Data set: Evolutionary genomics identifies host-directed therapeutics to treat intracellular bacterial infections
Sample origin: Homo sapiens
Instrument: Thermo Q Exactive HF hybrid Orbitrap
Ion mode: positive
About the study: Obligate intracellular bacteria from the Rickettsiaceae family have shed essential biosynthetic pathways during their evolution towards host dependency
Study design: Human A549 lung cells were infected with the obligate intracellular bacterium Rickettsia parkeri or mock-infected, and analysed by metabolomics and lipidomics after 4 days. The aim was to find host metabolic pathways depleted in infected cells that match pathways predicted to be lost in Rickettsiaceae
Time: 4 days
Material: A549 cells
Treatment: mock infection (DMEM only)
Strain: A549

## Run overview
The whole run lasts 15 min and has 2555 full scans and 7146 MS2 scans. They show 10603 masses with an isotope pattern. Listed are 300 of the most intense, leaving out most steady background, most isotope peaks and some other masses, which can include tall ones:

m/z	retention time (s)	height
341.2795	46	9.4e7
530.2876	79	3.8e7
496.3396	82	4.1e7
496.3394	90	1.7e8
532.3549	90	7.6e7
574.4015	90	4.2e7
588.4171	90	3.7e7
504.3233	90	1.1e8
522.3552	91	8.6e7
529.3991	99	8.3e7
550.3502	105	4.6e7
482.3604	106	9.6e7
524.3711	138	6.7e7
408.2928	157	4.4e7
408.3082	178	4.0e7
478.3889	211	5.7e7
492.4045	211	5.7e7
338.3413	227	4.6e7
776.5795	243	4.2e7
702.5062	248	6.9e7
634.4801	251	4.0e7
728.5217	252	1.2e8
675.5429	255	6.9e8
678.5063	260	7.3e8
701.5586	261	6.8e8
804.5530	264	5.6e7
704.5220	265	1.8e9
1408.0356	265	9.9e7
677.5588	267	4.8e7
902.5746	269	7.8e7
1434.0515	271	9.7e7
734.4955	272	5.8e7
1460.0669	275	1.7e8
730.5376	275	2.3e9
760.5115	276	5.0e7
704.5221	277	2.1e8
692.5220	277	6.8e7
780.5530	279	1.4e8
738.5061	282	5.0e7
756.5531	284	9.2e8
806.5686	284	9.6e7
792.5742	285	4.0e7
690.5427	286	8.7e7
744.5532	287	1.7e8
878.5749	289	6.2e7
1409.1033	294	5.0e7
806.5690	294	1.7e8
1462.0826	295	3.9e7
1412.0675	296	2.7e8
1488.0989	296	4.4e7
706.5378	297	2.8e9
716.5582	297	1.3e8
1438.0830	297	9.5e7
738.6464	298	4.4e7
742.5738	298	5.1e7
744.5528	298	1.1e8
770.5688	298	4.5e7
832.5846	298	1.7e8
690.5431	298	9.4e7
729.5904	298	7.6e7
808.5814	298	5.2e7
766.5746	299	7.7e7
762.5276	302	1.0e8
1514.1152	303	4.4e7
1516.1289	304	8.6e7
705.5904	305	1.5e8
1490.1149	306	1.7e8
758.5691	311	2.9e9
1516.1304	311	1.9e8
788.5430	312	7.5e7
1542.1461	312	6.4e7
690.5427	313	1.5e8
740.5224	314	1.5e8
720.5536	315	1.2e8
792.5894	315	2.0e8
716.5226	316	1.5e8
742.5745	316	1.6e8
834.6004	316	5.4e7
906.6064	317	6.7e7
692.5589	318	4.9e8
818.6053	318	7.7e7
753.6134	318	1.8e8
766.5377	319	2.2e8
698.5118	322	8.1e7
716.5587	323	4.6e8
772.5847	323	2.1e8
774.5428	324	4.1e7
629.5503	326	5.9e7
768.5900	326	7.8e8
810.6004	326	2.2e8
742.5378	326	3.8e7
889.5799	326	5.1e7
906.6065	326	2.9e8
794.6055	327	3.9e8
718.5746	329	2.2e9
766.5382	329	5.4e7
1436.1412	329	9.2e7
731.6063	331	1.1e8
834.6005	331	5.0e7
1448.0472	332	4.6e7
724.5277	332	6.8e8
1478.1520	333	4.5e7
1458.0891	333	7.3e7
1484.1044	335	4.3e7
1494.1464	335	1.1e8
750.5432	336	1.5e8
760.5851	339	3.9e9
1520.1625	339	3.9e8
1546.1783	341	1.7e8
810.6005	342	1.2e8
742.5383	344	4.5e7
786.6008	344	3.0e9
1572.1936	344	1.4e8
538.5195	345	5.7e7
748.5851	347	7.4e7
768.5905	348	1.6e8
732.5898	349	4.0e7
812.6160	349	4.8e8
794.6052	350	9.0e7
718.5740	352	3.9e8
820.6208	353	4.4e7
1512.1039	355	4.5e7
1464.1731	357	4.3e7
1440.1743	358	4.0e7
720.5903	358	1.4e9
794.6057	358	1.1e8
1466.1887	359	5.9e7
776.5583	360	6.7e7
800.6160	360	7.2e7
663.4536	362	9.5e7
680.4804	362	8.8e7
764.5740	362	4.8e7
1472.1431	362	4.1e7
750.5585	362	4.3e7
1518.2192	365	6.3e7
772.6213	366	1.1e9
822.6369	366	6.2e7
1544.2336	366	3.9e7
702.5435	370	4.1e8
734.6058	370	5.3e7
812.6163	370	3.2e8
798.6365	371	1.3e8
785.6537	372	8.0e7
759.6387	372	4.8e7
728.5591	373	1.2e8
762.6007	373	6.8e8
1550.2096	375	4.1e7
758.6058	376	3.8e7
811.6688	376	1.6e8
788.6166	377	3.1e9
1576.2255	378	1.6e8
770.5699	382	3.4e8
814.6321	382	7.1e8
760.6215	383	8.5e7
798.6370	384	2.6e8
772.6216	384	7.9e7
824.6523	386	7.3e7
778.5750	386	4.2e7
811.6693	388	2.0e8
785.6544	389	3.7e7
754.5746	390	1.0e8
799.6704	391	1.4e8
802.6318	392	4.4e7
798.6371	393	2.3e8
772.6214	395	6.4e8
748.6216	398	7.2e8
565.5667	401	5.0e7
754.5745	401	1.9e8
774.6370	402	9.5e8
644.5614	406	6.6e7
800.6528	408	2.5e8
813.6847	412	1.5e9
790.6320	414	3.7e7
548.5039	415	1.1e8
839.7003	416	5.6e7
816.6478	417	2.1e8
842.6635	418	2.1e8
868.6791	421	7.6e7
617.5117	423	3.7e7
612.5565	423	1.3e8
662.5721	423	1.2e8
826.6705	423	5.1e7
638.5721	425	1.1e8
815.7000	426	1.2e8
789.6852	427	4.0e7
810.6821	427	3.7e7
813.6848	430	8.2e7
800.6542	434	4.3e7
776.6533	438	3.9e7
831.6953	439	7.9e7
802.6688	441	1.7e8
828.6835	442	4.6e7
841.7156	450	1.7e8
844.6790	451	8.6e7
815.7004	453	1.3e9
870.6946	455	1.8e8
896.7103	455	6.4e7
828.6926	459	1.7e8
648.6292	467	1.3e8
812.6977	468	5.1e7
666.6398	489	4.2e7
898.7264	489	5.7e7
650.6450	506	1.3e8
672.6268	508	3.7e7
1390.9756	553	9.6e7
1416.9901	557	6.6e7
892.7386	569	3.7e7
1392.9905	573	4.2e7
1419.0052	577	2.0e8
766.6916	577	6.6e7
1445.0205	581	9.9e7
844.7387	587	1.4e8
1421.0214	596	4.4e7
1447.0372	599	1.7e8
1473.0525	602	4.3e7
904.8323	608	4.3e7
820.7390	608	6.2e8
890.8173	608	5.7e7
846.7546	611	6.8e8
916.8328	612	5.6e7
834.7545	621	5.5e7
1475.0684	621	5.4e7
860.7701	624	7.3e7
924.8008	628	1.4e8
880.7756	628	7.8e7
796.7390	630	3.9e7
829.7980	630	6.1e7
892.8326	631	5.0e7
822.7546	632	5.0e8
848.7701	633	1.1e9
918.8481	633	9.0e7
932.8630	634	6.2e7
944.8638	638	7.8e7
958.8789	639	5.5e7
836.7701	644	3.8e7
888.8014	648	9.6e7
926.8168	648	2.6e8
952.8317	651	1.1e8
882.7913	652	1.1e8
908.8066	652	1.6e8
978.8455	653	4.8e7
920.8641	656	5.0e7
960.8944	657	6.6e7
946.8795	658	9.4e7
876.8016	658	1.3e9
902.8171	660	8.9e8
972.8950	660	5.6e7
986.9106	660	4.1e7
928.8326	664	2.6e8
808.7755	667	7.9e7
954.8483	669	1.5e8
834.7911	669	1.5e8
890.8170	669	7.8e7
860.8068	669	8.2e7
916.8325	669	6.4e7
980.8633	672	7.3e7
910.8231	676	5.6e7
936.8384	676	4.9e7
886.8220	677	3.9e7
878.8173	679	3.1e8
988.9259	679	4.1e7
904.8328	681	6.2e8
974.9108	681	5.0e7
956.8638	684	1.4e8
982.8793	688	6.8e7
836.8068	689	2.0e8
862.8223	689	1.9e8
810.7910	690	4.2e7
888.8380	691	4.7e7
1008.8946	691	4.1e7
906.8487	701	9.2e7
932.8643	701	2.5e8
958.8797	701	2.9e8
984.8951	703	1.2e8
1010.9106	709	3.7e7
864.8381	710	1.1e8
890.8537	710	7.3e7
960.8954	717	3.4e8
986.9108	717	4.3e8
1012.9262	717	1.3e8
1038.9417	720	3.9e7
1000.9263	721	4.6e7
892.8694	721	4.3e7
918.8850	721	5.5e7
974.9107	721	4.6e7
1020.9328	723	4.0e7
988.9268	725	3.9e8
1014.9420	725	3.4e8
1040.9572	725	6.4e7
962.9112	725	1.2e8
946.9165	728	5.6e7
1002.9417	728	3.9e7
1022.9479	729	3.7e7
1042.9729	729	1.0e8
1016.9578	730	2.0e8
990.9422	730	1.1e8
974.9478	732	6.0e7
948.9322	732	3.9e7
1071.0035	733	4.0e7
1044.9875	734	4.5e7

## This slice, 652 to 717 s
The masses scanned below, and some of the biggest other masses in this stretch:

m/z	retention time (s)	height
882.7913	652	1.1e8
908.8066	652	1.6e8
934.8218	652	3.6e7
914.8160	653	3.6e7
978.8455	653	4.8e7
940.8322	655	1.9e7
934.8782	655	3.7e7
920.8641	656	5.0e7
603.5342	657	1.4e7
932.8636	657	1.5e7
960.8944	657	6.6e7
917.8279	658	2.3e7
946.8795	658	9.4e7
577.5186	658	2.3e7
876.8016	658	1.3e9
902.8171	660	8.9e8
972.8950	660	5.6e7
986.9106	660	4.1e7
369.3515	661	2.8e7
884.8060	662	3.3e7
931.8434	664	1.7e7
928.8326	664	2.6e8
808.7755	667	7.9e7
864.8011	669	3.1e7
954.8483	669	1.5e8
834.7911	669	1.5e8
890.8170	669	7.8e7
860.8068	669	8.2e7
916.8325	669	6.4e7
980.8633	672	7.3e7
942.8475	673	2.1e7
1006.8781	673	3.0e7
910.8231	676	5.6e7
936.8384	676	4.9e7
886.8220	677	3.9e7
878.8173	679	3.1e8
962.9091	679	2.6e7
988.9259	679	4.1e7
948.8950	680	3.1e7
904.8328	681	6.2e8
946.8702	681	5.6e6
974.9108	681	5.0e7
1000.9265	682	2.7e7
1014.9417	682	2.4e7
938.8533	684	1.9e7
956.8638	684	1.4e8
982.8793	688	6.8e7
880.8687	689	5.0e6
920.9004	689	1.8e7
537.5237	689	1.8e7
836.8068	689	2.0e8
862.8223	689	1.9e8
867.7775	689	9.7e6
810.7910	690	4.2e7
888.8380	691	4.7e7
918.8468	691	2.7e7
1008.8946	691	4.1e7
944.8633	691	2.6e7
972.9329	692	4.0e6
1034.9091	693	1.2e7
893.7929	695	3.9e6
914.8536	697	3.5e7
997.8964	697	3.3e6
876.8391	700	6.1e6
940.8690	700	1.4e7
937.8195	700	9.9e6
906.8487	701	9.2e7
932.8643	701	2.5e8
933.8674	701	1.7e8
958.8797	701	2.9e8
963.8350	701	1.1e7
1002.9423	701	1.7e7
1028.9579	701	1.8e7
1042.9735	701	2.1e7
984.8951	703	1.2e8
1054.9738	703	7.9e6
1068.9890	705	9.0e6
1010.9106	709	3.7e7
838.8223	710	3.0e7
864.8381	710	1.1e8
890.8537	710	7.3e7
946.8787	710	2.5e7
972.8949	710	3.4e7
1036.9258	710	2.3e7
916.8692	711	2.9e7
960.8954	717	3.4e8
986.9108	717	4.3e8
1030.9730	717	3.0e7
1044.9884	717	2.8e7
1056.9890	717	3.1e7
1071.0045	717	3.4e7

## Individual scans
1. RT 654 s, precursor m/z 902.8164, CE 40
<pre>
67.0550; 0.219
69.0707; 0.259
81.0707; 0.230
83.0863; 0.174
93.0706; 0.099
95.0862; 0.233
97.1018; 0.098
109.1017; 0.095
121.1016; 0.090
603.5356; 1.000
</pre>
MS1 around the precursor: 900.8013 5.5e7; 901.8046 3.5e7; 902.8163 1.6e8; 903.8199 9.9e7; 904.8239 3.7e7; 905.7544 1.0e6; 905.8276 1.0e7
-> Lipid: TG 54:3 (C57H104O6, [M+NH4]+). Only the total of carbons and double bonds is known.
Peak formulas, by exact mass:
  121.1016 C9H13+
  109.1017 C8H13+
  97.1018 C7H13+
  95.0862 C7H11+
  93.0706 C7H9+
  83.0863 C6H11+
  81.0707 C6H9+
  69.0707 C5H9+
  67.0550 C5H7+

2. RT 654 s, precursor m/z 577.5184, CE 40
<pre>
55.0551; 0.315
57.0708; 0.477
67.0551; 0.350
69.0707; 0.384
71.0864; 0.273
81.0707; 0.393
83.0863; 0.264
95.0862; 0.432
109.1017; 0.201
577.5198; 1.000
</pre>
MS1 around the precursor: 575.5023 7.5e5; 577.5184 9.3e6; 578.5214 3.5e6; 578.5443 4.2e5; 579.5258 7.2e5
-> Composition C37H69O4+; not identified further. Class: Glycerolipids.
Peak formulas, by exact mass:
  577.5198 precursor
  109.1017 C8H13+
  95.0862 C7H11+
  83.0863 C6H11+
  81.0707 C6H9+
  71.0864 C5H11+
  69.0707 C5H9+
  67.0551 C5H7+
  57.0708 C4H9+
  55.0551 C4H7+

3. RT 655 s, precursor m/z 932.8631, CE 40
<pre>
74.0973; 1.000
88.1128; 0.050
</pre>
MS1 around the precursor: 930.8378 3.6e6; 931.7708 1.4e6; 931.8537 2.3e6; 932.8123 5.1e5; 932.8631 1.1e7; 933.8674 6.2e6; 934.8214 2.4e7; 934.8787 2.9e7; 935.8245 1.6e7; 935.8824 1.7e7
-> Composition C59H114NO6+; not identified further.

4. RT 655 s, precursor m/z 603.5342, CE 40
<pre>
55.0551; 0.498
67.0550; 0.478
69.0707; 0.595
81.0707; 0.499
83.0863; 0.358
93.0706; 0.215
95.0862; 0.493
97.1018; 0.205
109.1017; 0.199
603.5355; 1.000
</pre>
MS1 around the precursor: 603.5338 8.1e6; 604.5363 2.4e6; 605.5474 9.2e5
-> Composition C39H71O4+; not identified further.
Peak formulas, by exact mass:
  603.5355 precursor
  109.1017 C8H13+
  97.1018 C7H13+
  95.0862 C7H11+
  93.0706 C7H9+
  83.0863 C6H11+
  81.0707 C6H9+
  69.0707 C5H9+
  67.0550 C5H7+
  55.0551 C4H7+

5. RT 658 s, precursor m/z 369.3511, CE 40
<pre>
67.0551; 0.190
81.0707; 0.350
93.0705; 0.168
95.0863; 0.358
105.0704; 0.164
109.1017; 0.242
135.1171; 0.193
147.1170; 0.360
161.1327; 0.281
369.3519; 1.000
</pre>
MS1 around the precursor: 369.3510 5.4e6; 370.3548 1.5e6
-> Composition C27H45+; not identified further.
Peak formulas, by exact mass:
  369.3519 precursor
  161.1327 C12H17+
  147.1170 C11H15+
  135.1171 C10H15+
  109.1017 C8H13+
  105.0704 C8H9+
  95.0863 C7H11+
  93.0705 C7H9+
  81.0707 C6H9+
  67.0551 C5H7+
Candidates, with the chance of each:
  Cholestan-3-One, CC(C)CCCC(C)C1CCC2C3CCC4CC(=O)CCC4(C)C3CCC12C as [M+H-H2O]+ (0.18)
  5-beta-cholestan-3-beta,6-beta-diol, CC(C)CCCC(C)C1CCC2C3CC(O)C4CC(O)CCC4(C)C3CCC12C as [M+H-2H2O]+ (0.07)
  5beta-cholestane-3alpha,7alpha-diol, CC(C)CCCC(C)C1CCC2C3C(O)CC4CC(O)CCC4(C)C3CCC12C as [M+H-2H2O]+ (0.06)
  5alpha-Hydroxycholesterol, CC(C)CCCC(C)C1CCC2C3CCC4(O)CC(O)CCC4(C)C3CCC12C as [M+H-2H2O]+ (0.06)
  CC(C)CCCC(C)C1CCC2C3CCC4CC(O)CC(O)C4(C)C3CCC12C as [M+H-2H2O]+ (0.05)
  none of these (0.58)

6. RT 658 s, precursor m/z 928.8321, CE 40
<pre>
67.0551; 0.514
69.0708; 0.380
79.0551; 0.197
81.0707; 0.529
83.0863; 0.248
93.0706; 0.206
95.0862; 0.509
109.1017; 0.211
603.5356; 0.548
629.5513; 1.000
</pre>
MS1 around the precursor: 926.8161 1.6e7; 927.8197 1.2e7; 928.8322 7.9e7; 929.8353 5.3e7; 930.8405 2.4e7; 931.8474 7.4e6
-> Lipid: TG 56:4 (C59H106O6, [M+NH4]+).
Peak formulas, by exact mass:
  109.1017 C8H13+
  95.0862 C7H11+
  93.0706 C7H9+
  83.0863 C6H11+
  81.0707 C6H9+
  79.0551 C6H7+
  69.0708 C5H9+
  67.0551 C5H7+

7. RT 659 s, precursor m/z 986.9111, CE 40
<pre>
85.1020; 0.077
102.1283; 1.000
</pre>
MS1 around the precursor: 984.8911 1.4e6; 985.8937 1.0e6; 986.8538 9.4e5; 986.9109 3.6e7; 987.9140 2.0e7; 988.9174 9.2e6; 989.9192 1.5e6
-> Composition C63H120NO6+; not identified further.
Peak formulas, by exact mass:
  85.1020 C6H13+

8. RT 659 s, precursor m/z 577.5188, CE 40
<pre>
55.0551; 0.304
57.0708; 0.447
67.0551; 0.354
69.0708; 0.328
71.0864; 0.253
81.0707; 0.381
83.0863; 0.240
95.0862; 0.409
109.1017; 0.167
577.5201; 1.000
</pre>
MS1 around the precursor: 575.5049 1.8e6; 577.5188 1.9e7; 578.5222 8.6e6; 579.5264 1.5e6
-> Composition C37H69O4+; not identified further. Class: Glycerolipids.
Peak formulas, by exact mass:
  577.5201 precursor
  109.1017 C8H13+
  95.0862 C7H11+
  83.0863 C6H11+
  81.0707 C6H9+
  71.0864 C5H11+
  69.0708 C5H9+
  67.0551 C5H7+
  57.0708 C4H9+
  55.0551 C4H7+

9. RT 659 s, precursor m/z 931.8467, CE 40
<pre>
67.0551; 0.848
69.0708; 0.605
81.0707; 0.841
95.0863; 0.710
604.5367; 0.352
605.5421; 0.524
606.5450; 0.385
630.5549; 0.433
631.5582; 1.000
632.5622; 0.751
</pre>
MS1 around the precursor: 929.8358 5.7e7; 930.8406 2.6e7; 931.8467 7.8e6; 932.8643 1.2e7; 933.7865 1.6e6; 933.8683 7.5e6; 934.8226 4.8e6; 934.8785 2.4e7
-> Ion formula probably C58H111N2O6+. This ion alone may not settle the call.
Peak formulas, by exact mass:
  631.5582 C40H73NO4+•
  605.5421 C38H71NO4+•
  95.0863 C7H11+
  81.0707 C6H9+
  69.0708 C5H9+
  67.0551 C5H7+

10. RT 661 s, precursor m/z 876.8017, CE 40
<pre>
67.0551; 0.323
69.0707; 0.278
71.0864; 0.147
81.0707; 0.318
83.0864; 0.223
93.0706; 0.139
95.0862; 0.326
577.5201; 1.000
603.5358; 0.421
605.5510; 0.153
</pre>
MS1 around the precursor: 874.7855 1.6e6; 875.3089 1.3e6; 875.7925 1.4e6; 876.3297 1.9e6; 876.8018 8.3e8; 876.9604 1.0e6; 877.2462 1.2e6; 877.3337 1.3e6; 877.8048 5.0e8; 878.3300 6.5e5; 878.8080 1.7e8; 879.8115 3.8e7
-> Level 3: TG 52:2 | C55H102O6 | [M+NH4]+.
Peak formulas, by exact mass:
  95.0862 C7H11+
  93.0706 C7H9+
  83.0864 C6H11+
  81.0707 C6H9+
  71.0864 C5H11+
  69.0707 C5H9+
  67.0551 C5H7+

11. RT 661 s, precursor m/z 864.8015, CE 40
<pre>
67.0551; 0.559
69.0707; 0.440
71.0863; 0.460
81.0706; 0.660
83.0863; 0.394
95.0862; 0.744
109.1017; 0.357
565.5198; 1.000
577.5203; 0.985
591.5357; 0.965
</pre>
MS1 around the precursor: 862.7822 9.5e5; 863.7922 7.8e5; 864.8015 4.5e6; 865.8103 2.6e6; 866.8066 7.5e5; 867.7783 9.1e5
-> Level 3: TG 51:1 | C54H102O6 | [M+NH4]+. Only the total of carbons and double bonds is known.
Peak formulas, by exact mass:
  109.1017 C8H13+
  95.0862 C7H11+
  83.0863 C6H11+
  81.0706 C6H9+
  71.0863 C5H11+
  69.0707 C5H9+
  67.0551 C5H7+

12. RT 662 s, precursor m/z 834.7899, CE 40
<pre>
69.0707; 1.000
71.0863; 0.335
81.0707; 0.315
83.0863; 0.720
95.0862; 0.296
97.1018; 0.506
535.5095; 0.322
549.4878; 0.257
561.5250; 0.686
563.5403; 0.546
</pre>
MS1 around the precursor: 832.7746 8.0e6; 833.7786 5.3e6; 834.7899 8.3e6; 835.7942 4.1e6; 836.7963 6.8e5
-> Ion formula probably C53H104NO5+.
Peak formulas, by exact mass:
  97.1018 C7H13+
  95.0862 C7H11+
  83.0863 C6H11+
  81.0707 C6H9+
  71.0863 C5H11+
  69.0707 C5H9+

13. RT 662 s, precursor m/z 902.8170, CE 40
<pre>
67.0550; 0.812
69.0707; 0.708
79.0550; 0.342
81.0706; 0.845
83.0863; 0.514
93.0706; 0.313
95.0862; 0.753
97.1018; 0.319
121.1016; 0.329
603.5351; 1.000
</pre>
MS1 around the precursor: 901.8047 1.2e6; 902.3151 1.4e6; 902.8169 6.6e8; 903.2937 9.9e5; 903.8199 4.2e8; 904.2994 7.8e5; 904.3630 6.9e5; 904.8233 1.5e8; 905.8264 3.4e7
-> Lipid: TG 54:3 (C57H104O6, [M+NH4]+). Sum composition; the individual chains are not resolved.
Peak formulas, by exact mass:
  121.1016 C9H13+
  97.1018 C7H13+
  95.0862 C7H11+
  93.0706 C7H9+
  83.0863 C6H11+
  81.0706 C6H9+
  79.0550 C6H7+
  69.0707 C5H9+
  67.0550 C5H7+

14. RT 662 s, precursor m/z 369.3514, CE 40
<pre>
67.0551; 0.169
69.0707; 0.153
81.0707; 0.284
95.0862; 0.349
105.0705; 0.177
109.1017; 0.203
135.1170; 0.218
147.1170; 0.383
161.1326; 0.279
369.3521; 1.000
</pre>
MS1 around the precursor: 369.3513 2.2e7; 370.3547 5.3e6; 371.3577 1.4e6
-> Composition C27H45+; not identified further. Class: Steroids and steroid derivatives.
Peak formulas, by exact mass:
  369.3521 precursor
  161.1326 C12H17+
  147.1170 C11H15+
  135.1170 C10H15+
  109.1017 C8H13+
  105.0705 C8H9+
  95.0862 C7H11+
  81.0707 C6H9+
  69.0707 C5H9+
  67.0551 C5H7+
Candidates, with the chance of each:
  Cholestan-3-One, CC(C)CCCC(C)C1CCC2C3CCC4CC(=O)CCC4(C)C3CCC12C as [M+H-H2O]+ (0.18)
  5-beta-cholestan-3-beta,6-beta-diol, CC(C)CCCC(C)C1CCC2C3CC(O)C4CC(O)CCC4(C)C3CCC12C as [M+H-2H2O]+ (0.07)
  5beta-cholestane-3alpha,7alpha-diol, CC(C)CCCC(C)C1CCC2C3C(O)CC4CC(O)CCC4(C)C3CCC12C as [M+H-2H2O]+ (0.06)
  5alpha-Hydroxycholesterol, CC(C)CCCC(C)C1CCC2C3CCC4(O)CC(O)CCC4(C)C3CCC12C as [M+H-2H2O]+ (0.06)
  CC(C)CCCC(C)C1CCC2C3CCC4CC(O)CC(O)C4(C)C3CCC12C as [M+H-2H2O]+ (0.05)
  none of these (0.58)

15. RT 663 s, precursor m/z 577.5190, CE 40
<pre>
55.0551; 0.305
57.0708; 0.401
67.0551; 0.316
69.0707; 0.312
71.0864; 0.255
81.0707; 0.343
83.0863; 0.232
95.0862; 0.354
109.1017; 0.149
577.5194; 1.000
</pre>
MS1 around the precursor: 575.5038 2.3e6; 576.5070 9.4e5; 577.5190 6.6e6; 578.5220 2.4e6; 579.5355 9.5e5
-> Composition C37H69O4+; not identified further. Class: Glycerolipids.
Peak formulas, by exact mass:
  577.5194 precursor
  109.1017 C8H13+
  95.0862 C7H11+
  83.0863 C6H11+
  81.0707 C6H9+
  71.0864 C5H11+
  69.0707 C5H9+
  67.0551 C5H7+
  57.0708 C4H9+
  55.0551 C4H7+

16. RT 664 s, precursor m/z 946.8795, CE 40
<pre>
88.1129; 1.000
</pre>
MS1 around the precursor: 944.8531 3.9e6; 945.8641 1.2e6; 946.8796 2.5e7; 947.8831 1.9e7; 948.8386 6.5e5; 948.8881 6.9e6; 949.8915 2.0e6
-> Composition C60H116NO6+; not identified further.

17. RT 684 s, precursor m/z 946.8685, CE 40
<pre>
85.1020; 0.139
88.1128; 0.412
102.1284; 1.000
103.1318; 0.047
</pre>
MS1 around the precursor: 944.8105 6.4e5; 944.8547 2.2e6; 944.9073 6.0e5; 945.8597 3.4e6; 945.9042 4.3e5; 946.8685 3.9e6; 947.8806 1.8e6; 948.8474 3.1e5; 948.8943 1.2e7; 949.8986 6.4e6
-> Composition C60H114NO6+; not identified further. What was isolated is the M+2 isotope of that ion.

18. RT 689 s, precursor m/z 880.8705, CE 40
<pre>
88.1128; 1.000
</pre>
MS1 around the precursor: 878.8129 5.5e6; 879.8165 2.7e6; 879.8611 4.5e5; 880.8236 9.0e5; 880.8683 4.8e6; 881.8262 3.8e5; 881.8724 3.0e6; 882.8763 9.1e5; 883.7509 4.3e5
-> Ion formula probably C56H114NO5+.

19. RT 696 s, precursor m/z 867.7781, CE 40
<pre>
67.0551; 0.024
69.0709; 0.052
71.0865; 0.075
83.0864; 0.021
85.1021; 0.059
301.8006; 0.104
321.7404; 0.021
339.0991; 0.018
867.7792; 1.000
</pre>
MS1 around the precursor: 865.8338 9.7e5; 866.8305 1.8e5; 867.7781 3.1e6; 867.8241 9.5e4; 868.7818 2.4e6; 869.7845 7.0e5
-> Ion formula probably C55H104NaO5+. This scan alone may not settle the call.
Peak formulas, by exact mass:
  867.7792 precursor
  85.1021 C6H13+
  83.0864 C6H11+
  71.0865 C5H11+
  69.0709 C5H9+
  67.0551 C5H7+

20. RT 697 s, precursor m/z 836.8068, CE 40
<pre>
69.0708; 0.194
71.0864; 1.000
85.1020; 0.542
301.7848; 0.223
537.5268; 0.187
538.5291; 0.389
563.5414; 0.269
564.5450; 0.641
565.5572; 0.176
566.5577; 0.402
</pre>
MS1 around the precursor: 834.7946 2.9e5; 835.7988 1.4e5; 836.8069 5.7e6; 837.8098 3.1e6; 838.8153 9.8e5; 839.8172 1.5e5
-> Ion formula probably C53H106NO5+.
Peak formulas, by exact mass:
  565.5572 C37H73O3+
  563.5414 C37H71O3+
  537.5268 C35H69O3+
  85.1020 C6H13+
  71.0864 C5H11+
  69.0708 C5H9+

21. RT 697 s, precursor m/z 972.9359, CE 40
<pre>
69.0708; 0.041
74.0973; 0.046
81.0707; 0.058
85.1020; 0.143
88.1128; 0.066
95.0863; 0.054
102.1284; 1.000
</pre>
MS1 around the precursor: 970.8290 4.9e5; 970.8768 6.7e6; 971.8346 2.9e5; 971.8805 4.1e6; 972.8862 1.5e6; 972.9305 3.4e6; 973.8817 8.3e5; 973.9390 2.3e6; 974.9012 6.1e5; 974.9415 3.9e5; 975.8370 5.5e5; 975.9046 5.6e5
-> Small ions: 102.1284 C6H16N+, 95.0863 C7H11+, 88.1128 C5H14N+, 85.1020 C6H13+, 81.0707 C6H9+. Formula: undetermined. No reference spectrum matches.

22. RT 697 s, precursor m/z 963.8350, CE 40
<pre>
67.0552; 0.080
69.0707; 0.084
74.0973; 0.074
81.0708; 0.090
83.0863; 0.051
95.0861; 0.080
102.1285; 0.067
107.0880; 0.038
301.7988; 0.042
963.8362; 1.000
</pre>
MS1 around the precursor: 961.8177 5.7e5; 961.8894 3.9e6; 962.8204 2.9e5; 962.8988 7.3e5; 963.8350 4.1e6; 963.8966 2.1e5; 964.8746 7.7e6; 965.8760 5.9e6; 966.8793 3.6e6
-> Ion formula probably C61H112NaO6+.
Peak formulas, by exact mass:
  963.8362 precursor
  95.0861 C7H11+
  83.0863 C6H11+
  81.0708 C6H9+
  69.0707 C5H9+
  67.0552 C5H7+

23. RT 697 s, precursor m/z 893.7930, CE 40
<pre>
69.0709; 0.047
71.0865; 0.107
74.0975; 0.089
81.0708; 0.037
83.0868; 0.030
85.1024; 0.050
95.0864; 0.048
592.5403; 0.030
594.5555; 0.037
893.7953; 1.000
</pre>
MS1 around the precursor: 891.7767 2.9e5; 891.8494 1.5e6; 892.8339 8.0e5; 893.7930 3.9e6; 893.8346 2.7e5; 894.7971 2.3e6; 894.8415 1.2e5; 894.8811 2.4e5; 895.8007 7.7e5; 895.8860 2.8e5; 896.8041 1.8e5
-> Ion formula probably C57H106NaO5+. This ion alone may not settle the call.
Peak formulas, by exact mass:
  893.7953 precursor
  95.0864 C7H11+
  85.1024 C6H13+
  83.0868 C6H11+
  81.0708 C6H9+
  71.0865 C5H11+
  69.0709 C5H9+

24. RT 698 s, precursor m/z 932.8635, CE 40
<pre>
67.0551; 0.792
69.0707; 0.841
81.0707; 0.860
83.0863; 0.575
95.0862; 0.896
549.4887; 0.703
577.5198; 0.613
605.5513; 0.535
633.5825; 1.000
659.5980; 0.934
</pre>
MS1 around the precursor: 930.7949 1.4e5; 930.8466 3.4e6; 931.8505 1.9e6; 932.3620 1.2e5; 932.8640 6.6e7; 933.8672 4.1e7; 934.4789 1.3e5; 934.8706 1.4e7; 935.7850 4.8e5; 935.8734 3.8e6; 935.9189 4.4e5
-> Composition C59H114NO6+; not identified further.
Peak formulas, by exact mass:
  95.0862 C7H11+
  83.0863 C6H11+
  81.0707 C6H9+
  69.0707 C5H9+
  67.0551 C5H7+

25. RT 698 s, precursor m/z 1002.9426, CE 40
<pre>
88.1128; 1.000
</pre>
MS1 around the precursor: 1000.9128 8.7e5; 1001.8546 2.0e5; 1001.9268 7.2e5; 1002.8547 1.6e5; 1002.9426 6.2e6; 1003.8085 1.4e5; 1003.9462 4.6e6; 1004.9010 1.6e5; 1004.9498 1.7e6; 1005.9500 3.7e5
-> Ion formula probably C64H124NO6+.

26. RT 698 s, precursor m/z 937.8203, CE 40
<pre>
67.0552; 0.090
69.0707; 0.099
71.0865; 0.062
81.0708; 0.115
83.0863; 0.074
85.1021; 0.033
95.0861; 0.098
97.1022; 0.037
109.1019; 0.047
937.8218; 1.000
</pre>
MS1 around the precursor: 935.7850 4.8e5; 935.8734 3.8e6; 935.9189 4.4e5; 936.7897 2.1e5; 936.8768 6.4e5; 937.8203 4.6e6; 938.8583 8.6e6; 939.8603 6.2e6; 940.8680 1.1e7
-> Ion formula probably C59H110NaO6+.
Peak formulas, by exact mass:
  937.8218 precursor
  109.1019 C8H13+
  97.1022 C7H13+
  95.0861 C7H11+
  85.1021 C6H13+
  83.0863 C6H11+
  81.0708 C6H9+
  71.0865 C5H11+
  69.0707 C5H9+
  67.0552 C5H7+

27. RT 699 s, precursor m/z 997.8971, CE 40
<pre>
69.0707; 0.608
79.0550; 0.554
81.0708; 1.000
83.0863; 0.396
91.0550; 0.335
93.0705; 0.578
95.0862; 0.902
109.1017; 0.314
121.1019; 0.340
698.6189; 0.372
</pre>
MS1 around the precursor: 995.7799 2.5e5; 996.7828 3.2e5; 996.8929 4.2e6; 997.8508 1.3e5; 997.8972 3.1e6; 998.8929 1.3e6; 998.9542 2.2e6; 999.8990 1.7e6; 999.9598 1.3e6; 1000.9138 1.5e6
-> Ion formula probably C64H118NO6+. What was isolated is the M+1 isotope of that ion.

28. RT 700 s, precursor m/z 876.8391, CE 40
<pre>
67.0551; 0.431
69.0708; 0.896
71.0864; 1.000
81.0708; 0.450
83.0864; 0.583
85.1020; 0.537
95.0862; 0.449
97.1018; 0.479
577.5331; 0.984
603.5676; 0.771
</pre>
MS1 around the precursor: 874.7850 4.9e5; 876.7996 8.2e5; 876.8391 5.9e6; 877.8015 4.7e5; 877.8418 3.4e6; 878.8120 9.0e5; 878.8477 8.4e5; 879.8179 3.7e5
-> Composition C56H110NO5+; not identified further. This scan alone may not settle the call.
Peak formulas, by exact mass:
  97.1018 C7H13+
  95.0862 C7H11+
  85.1020 C6H13+
  83.0864 C6H11+
  81.0708 C6H9+
  71.0864 C5H11+
  69.0708 C5H9+
  67.0551 C5H7+

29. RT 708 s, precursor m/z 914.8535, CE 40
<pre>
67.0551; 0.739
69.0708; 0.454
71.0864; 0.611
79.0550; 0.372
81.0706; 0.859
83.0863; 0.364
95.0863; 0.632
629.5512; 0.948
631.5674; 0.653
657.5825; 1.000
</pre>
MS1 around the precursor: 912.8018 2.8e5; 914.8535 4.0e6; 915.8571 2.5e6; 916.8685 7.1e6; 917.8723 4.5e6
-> Ion formula probably C59H112NO5+.
Peak formulas, by exact mass:
  631.5674 C41H75O4+
  95.0863 C7H11+
  83.0863 C6H11+
  81.0706 C6H9+
  79.0550 C6H7+
  71.0864 C5H11+
  69.0708 C5H9+
  67.0551 C5H7+

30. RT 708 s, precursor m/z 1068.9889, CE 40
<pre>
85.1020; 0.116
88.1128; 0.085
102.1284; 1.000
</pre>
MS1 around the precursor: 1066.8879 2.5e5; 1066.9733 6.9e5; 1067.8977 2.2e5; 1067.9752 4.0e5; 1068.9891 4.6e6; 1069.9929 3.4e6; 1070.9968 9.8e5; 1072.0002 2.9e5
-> Ion formula probably C69H130NO6+. This scan alone may not settle the call.
Peak formulas, by exact mass:
  85.1020 C6H13+

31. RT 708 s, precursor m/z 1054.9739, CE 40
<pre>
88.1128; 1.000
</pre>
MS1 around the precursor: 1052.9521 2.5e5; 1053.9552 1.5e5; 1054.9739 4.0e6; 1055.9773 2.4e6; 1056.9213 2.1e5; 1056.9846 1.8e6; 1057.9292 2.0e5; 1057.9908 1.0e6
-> Ion formula probably C68H128NO6+. This scan alone may not settle the call.

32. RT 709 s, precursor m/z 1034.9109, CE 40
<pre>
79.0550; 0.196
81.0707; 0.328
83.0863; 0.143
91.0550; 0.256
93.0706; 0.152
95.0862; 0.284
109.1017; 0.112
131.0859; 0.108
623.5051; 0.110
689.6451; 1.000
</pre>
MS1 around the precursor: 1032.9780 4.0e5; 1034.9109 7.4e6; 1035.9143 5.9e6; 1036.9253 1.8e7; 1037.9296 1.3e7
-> Composition C67H120NO6+; not identified further.
Peak formulas, by exact mass:
  623.5051 C41H67O4+
  131.0859 C10H11+
  109.1017 C8H13+
  95.0862 C7H11+
  93.0706 C7H9+
  91.0550 C7H7+
  83.0863 C6H11+
  81.0707 C6H9+
  79.0550 C6H7+

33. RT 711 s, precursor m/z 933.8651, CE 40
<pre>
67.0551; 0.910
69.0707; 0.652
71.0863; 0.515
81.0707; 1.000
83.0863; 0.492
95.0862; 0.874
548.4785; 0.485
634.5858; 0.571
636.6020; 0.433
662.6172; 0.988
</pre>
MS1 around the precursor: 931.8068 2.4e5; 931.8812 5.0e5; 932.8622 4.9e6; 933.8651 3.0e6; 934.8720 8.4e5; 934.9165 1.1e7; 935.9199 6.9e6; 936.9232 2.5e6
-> Composition C59H114NO6+; not identified further. Class: Glycerolipids. What was isolated is the M+1 isotope of that ion.

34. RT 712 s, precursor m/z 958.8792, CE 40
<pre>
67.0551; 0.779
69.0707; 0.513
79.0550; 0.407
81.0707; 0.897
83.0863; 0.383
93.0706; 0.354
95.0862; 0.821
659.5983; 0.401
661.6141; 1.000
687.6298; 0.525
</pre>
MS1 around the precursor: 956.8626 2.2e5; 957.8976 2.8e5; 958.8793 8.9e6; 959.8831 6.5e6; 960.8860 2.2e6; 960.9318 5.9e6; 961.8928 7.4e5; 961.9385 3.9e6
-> [M+NH4]+ of TG 58:3, C61H112O6 (rule-based lipid annotation).
Peak formulas, by exact mass:
  95.0862 C7H11+
  93.0706 C7H9+
  83.0863 C6H11+
  81.0707 C6H9+
  79.0550 C6H7+
  69.0707 C5H9+
  67.0551 C5H7+

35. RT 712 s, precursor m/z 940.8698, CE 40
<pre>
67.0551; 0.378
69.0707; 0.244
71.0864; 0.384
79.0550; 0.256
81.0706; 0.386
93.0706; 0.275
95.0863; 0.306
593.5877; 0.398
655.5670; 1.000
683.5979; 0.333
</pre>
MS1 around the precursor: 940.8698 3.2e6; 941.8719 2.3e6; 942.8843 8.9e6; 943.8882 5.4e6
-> Small ions: 95.0863 C7H11+, 93.0706 C7H9+, 81.0706 C6H9+, 79.0550 C6H7+, 71.0864 C5H11+, 69.0707 C5H9+, 67.0551 C5H7+. Formula: undetermined. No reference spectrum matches.

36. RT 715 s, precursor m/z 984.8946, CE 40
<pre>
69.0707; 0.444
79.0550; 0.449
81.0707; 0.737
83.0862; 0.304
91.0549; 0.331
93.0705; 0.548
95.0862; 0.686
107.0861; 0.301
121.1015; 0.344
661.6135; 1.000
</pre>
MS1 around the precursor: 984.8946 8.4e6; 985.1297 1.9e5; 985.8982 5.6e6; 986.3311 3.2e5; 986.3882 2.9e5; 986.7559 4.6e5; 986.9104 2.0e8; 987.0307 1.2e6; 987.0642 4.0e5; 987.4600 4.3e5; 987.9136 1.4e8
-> [M+NH4]+ of TG 60:4, C63H114O6 (rule-based lipid annotation). Sum composition; the individual chains are not resolved.
Peak formulas, by exact mass:
  121.1015 C9H13+
  107.0861 C8H11+
  95.0862 C7H11+
  93.0705 C7H9+
  91.0549 C7H7+
  83.0862 C6H11+
  81.0707 C6H9+
  79.0550 C6H7+
  69.0707 C5H9+

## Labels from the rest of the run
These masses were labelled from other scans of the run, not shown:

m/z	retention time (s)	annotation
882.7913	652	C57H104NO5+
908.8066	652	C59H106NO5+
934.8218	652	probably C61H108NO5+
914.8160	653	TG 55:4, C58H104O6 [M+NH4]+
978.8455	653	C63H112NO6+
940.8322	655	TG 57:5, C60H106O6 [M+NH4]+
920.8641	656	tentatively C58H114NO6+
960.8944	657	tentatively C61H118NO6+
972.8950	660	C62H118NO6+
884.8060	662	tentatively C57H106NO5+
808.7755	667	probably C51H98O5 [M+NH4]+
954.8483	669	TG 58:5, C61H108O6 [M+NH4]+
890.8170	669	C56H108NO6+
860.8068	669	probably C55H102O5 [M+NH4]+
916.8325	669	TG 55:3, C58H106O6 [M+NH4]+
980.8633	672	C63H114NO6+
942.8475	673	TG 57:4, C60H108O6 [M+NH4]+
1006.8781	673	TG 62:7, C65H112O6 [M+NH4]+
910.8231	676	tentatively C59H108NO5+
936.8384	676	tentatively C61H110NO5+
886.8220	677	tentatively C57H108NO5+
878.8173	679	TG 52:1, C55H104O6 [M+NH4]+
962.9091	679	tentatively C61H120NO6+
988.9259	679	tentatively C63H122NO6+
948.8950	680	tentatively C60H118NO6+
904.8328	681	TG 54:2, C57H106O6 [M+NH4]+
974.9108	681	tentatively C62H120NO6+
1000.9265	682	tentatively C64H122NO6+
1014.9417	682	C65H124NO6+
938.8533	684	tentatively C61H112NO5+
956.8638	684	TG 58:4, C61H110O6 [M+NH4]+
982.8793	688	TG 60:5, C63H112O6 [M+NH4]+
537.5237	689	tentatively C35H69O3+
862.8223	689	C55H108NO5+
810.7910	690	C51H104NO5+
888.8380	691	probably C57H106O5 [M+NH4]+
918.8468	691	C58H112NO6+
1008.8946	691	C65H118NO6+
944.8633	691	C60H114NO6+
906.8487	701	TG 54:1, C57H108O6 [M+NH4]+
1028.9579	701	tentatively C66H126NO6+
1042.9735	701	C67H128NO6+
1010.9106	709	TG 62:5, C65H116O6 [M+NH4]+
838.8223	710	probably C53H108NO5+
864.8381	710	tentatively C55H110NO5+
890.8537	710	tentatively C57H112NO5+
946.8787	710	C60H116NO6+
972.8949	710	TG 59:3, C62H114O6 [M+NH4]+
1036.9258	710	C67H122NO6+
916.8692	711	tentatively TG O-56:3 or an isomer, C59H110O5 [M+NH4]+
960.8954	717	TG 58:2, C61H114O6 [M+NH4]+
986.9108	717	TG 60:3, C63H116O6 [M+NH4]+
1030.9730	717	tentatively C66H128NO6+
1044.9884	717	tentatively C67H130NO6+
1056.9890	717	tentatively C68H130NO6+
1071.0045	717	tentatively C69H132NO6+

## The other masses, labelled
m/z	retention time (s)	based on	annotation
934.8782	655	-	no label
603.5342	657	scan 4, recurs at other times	C39H71O4+ (perhaps background, or a peak's tail)
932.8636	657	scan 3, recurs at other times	C59H114NO6+ (perhaps background, or a peak's tail)
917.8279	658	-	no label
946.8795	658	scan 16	C60H116NO6+
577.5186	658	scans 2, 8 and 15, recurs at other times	C37H69O4+ (perhaps background, or a peak's tail)
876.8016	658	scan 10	TG 52:2, C55H102O6 [M+NH4]+
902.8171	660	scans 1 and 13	TG 54:3, C57H104O6 [M+NH4]+
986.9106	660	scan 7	C63H120NO6+
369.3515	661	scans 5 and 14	C27H45+
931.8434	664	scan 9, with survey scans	probably an isotope peak of 928.8326, and not the ion that its scan alone suggests
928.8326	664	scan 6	TG 56:4, C59H106O6 [M+NH4]+
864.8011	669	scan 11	TG 51:1, C54H102O6 [M+NH4]+
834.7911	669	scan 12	tentatively C53H104NO5+
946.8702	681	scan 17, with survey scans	probably an isotope peak of 945.8594
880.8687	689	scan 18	tentatively C56H114NO5+
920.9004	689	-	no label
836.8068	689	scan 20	tentatively C53H106NO5+
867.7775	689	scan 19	tentatively C55H104NaO5+
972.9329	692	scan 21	no label
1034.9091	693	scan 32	C67H120NO6+
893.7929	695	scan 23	tentatively C57H106NaO5+
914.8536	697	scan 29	tentatively C59H112NO5+
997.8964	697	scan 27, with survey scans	probably an isotope peak of 996.8929
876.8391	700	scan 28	probably C56H110NO5+
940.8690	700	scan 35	no label
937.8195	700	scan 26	tentatively C59H110NaO6+
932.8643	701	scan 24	C59H114NO6+
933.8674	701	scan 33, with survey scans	probably an isotope peak of 932.8643
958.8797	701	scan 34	TG 58:3, C61H112O6 [M+NH4]+
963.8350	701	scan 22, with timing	probably [M+Na]+ of the molecule that gives 958.8797 (TG 58:3)
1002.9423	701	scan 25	tentatively C64H124NO6+
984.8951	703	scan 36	TG 60:4, C63H114O6 [M+NH4]+
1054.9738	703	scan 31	tentatively C68H128NO6+
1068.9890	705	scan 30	tentatively C69H130NO6+

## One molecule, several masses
- At 701 s, 2 masses probably come from one molecule, TG 58:3 (C61H112O6): 958.8797 [M+NH4]+ and 963.8350 [M+Na]+.